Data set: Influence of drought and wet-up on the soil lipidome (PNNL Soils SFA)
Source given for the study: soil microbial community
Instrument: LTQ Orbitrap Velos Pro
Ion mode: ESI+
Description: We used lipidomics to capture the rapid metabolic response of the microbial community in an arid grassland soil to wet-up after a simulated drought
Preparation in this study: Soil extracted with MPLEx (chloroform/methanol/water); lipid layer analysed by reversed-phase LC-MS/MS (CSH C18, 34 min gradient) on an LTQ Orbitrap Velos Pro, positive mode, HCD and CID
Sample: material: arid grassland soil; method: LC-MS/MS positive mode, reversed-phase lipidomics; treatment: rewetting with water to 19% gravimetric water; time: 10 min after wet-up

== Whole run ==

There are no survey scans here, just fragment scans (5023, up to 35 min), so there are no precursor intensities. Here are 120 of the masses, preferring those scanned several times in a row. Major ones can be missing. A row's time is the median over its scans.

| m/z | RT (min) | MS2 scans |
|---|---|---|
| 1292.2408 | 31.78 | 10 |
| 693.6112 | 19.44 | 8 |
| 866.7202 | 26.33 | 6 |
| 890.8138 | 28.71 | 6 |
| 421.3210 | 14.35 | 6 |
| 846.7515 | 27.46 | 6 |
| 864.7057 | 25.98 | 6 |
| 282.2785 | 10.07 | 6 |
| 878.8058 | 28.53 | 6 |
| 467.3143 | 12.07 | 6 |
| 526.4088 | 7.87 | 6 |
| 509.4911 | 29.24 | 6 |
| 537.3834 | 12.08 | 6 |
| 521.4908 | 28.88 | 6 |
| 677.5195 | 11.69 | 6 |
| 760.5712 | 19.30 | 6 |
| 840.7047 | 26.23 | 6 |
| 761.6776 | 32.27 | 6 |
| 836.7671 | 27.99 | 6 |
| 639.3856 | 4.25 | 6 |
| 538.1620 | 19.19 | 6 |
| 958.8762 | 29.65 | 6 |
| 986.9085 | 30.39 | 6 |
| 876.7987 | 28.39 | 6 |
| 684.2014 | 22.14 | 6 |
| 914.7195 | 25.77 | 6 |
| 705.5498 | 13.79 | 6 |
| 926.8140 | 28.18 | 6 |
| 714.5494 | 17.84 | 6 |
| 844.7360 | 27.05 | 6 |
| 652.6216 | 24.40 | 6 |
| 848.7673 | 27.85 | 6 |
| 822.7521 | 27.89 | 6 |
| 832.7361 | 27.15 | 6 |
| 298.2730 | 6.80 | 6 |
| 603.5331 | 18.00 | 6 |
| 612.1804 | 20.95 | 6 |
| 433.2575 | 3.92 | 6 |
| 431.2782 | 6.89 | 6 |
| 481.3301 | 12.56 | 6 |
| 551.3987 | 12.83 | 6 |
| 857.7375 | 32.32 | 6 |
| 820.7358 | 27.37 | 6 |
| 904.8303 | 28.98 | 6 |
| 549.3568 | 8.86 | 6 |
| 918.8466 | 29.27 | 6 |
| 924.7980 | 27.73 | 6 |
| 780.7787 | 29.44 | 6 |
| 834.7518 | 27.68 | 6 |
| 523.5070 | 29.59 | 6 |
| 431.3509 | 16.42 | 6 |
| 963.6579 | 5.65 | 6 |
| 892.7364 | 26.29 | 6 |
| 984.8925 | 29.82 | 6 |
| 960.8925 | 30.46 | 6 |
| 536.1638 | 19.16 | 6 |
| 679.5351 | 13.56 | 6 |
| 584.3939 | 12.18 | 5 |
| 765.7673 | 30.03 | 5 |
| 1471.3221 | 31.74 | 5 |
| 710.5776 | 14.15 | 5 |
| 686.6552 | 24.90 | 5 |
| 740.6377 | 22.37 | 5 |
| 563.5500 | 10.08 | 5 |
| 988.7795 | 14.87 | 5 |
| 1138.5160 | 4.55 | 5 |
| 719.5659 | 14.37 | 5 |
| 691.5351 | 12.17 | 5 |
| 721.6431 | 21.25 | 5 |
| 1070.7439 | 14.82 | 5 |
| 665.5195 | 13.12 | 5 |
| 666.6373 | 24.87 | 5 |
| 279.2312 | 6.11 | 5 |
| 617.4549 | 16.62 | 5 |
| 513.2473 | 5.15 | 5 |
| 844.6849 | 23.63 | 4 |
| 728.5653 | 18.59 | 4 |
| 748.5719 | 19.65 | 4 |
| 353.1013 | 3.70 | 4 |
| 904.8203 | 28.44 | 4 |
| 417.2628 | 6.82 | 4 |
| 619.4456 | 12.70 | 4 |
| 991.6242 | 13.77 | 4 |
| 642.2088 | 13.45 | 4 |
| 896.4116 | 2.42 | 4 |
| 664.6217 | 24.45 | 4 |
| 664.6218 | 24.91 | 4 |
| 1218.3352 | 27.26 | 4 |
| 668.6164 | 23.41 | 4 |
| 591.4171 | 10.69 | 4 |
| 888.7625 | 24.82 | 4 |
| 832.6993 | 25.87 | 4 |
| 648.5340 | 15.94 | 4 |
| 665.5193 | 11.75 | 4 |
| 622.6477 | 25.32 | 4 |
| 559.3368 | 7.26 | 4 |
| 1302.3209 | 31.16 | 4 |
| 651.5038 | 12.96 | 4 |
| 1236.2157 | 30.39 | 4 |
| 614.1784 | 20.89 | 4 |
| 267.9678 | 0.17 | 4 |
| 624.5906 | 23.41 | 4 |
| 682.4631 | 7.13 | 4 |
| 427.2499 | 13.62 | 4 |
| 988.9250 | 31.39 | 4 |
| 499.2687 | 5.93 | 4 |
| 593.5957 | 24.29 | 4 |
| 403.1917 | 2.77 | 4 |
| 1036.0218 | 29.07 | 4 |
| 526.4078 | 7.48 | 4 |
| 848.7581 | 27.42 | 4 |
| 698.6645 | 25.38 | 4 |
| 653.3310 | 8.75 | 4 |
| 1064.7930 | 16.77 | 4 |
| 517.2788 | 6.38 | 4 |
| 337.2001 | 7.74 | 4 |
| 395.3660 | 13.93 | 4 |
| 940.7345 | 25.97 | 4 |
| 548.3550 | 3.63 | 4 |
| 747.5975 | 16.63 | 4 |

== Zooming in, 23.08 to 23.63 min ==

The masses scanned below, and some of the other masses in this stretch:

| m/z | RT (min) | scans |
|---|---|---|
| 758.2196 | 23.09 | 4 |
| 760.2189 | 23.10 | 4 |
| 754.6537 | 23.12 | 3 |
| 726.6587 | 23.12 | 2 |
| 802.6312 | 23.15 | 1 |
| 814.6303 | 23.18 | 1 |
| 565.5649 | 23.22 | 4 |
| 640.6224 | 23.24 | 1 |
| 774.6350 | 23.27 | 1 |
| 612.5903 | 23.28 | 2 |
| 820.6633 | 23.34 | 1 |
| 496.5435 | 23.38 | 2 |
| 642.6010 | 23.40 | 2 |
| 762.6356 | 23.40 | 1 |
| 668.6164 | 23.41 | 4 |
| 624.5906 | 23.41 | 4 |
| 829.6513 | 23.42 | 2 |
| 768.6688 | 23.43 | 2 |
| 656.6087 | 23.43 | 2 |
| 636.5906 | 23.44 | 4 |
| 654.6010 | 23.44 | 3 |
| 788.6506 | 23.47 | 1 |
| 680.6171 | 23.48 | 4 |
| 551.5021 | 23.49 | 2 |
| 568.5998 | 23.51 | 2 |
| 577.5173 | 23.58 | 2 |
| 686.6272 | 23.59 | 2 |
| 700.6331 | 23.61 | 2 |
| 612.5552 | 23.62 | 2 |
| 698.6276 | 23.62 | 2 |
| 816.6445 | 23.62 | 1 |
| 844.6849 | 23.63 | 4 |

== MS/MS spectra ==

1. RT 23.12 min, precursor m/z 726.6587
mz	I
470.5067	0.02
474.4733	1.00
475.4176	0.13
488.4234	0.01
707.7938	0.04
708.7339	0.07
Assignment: The ion is C44H88NO6+. This scan alone may not settle the call.

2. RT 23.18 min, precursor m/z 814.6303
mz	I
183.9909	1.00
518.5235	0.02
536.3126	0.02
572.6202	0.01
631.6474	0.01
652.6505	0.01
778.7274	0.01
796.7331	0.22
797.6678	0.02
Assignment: Tentative composition C46H89NO8P+.
Fragment ions: 183.9909: C7H5O4P+•

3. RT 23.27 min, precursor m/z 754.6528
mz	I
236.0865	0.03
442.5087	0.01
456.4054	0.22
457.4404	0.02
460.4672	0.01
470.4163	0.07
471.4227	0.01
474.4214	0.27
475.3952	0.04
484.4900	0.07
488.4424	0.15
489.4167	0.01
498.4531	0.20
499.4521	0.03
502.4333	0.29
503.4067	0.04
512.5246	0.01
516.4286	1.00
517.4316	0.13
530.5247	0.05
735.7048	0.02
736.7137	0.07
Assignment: The ion is C45H88NO7+. This scan alone may not settle the call.

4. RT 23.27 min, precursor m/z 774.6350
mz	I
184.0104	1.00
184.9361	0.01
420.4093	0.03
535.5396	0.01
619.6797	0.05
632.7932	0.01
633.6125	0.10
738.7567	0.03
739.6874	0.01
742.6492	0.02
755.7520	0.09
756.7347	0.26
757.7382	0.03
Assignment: Tentative composition C44H89NO7P+. This scan alone may not settle the call. Some main peaks are unassigned, so the spectrum may be mixed.

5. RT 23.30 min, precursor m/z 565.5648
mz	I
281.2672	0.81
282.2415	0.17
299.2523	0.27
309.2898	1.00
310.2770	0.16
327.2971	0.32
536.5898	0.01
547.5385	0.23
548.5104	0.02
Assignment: The ion is C36H73N2O2+. This scan alone may not settle the call. Some main peaks are unassigned, so the spectrum may be mixed.

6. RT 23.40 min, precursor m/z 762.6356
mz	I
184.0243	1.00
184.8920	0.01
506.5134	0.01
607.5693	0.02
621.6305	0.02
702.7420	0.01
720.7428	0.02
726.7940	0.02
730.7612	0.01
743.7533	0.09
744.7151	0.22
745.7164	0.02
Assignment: Tentative composition C43H89NO7P+. This scan alone may not settle the call.

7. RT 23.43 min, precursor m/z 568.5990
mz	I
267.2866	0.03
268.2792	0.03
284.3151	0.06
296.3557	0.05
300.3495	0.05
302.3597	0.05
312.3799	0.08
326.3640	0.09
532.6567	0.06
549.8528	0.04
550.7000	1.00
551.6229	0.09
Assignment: Reads as inorganic or metal-containing ion. This scan alone may not settle the call.

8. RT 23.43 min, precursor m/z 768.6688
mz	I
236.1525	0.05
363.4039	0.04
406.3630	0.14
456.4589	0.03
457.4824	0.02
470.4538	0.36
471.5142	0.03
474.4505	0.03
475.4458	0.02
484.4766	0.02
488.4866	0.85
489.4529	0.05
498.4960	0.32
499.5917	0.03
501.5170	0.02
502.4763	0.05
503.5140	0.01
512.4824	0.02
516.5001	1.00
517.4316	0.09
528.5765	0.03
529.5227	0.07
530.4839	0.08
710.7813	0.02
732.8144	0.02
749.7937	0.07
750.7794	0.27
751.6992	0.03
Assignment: The ion is C46H90NO7+. This scan alone may not settle the call.

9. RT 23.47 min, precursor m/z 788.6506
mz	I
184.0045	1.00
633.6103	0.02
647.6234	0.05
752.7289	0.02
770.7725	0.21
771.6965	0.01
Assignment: Tentative composition C45H91NO7P+.

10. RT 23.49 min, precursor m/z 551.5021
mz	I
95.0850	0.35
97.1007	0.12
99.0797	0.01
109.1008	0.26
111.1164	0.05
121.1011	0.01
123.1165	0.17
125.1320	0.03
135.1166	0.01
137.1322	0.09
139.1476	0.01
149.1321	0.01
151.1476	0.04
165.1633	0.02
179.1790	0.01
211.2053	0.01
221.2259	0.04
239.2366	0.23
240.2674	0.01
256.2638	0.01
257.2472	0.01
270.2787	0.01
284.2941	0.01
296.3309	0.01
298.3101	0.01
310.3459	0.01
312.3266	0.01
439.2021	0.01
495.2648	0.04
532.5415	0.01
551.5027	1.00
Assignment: The ion is C35H67O4+.
Fragment ions: 551.5027: C35H67O4+ (precursor); 239.2366: C16H31O+; 221.2259: C16H29+; 165.1633: C12H21+; 151.1476: C11H19+; 137.1322: C10H17+; 125.1320: C9H17+; 123.1165: C9H15+; 111.1164: C8H15+; 109.1008: C8H13+; 97.1007: C7H13+; 95.0850: C7H11+

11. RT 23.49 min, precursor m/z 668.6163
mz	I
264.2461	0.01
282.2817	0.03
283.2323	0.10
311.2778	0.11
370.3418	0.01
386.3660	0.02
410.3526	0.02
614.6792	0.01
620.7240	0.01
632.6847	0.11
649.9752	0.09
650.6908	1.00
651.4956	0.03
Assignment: Tentative composition C41H82NO5+. Some main peaks are unassigned, so the spectrum may be mixed.

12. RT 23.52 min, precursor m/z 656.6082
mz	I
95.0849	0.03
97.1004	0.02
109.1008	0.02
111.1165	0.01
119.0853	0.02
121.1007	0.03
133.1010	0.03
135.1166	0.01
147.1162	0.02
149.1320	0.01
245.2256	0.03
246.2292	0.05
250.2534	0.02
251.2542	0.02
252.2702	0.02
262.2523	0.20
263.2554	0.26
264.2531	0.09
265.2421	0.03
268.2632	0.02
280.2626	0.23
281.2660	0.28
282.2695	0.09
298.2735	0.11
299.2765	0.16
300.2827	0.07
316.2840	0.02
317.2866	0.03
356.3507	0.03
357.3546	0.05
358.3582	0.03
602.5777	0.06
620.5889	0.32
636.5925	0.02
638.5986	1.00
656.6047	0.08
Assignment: Tentative composition C40H80NO5+. What was isolated is the M+2 isotope of that ion.

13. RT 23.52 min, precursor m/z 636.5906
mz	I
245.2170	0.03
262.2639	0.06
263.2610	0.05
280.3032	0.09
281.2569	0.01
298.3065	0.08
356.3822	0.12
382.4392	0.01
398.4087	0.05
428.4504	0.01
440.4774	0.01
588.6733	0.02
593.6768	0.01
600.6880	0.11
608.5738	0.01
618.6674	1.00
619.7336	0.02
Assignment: The ion is C40H78NO4+. This scan alone may not settle the call. Some main peaks are unassigned, so the spectrum may be mixed.

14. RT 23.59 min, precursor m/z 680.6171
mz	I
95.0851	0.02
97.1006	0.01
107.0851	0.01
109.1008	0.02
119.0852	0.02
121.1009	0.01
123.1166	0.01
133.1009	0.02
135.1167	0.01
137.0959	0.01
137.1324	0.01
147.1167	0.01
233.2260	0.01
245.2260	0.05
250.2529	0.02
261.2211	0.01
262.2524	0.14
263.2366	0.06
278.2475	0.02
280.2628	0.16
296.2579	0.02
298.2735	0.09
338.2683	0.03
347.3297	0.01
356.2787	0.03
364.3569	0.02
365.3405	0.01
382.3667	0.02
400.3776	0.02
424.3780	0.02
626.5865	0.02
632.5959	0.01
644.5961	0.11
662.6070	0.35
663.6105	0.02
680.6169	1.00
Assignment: The ion is C42H82NO5+. Class: Sphingolipids.
Fragment ions: 680.6169: C42H82NO5+ (precursor); 662.6070: C42H80NO4+ loss of H2O; 644.5961: C42H78NO3+ loss of 2 H2O; 626.5865: C42H76NO2+ loss of 3 H2O; 424.3780: C26H50NO3+; 400.3776: C24H50NO3+; 382.3667: C24H48NO2+; 365.3405: C24H45O2+; 364.3569: C24H46NO+; 356.2787: C20H38NO4+; 338.2683: C20H36NO3+; 298.2735: C18H36NO2+; 296.2579: C18H34NO2+; 280.2628: C18H34NO+; 278.2475: C18H32NO+; 263.2366: C18H31O+; 262.2524: C18H32N+; 250.2529: C17H32N+; 245.2260: C18H29+; 133.1009: C10H13+; 119.0852: C9H11+; 109.1008: C8H13+; 95.0851: C7H11+

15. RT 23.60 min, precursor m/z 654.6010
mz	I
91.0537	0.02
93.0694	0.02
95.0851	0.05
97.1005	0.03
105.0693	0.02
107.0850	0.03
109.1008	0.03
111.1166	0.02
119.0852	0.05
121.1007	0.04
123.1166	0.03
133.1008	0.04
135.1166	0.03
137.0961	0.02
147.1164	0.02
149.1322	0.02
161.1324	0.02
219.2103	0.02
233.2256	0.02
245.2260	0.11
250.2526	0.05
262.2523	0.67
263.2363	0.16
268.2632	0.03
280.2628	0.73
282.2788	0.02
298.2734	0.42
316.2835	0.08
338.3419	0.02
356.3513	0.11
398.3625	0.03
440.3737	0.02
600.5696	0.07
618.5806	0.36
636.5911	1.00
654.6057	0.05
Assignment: Likely formula C40H79NO5 ([M+H]+, ion C40H80NO5+).
Fragment ions: 654.6057: C40H80NO5+ (precursor); 636.5911: C40H78NO4+ loss of H2O; 618.5806: C40H76NO3+ loss of 2 H2O; 600.5696: C40H74NO2+ loss of 3 H2O; 356.3513: C22H46NO2+; 316.2835: C18H38NO3+; 298.2734: C18H36NO2+; 280.2628: C18H34NO+; 263.2363: C18H31O+; 262.2523: C18H32N+; 250.2526: C17H32N+; 245.2260: C18H29+; 133.1008: C10H13+; 121.1007: C9H13+; 119.0852: C9H11+; 95.0851: C7H11+

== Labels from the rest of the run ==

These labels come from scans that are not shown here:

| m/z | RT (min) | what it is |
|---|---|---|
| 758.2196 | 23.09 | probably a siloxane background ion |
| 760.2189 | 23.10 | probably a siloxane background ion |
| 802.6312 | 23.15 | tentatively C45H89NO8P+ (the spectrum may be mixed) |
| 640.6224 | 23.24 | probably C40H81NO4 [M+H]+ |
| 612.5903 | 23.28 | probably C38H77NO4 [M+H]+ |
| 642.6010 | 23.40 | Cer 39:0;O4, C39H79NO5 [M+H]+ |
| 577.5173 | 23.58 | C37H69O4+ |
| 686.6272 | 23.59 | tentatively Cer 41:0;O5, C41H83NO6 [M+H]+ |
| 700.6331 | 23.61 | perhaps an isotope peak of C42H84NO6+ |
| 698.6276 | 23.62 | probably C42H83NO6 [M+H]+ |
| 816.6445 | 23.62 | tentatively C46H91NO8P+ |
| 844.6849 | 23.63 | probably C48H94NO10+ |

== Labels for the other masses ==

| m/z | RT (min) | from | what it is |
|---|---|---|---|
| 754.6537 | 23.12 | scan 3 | probably C45H88NO7+ |
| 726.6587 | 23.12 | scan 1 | probably C44H88NO6+ |
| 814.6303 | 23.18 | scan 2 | tentatively C46H89NO8P+ |
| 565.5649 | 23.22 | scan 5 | probably C36H73N2O2+ (the spectrum may be mixed) |
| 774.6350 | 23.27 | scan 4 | tentatively C44H89NO7P+ (the spectrum may be mixed) |
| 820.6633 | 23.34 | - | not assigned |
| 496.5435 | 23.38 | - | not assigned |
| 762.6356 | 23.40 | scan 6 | tentatively C43H89NO7P+ |
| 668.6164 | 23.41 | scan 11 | tentatively C41H82NO5+ (the spectrum may be mixed) |
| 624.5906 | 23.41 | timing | probably [M+H-H2O]+ of the molecule that gives 642.6010 (Cer 39:0;O4) |
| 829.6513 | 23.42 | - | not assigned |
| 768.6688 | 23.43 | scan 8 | probably C46H90NO7+ |
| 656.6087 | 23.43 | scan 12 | perhaps an isotope peak of C40H80NO5+ |
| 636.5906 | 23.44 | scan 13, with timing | probably [M+H-H2O]+ of the molecule that gives 654.6010 (C40H79NO5) |
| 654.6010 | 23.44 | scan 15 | probably C40H79NO5 [M+H]+ |
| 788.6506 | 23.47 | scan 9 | tentatively C45H91NO7P+ |
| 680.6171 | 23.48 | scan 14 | C42H82NO5+ |
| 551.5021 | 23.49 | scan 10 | C35H67O4+ |
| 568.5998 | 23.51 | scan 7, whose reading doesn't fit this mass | not assigned |
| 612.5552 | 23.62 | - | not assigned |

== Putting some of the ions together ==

- At 23.40 min, 2 masses probably come from one molecule, Cer 39:0;O4 (C39H79NO5): 642.6010 [M+H]+ and 624.5906 [M+H-H2O]+.
- At 23.44 min, 2 masses probably come from one molecule, C40H79NO5: 654.6010 [M+H]+ and 636.5906 [M+H-H2O]+.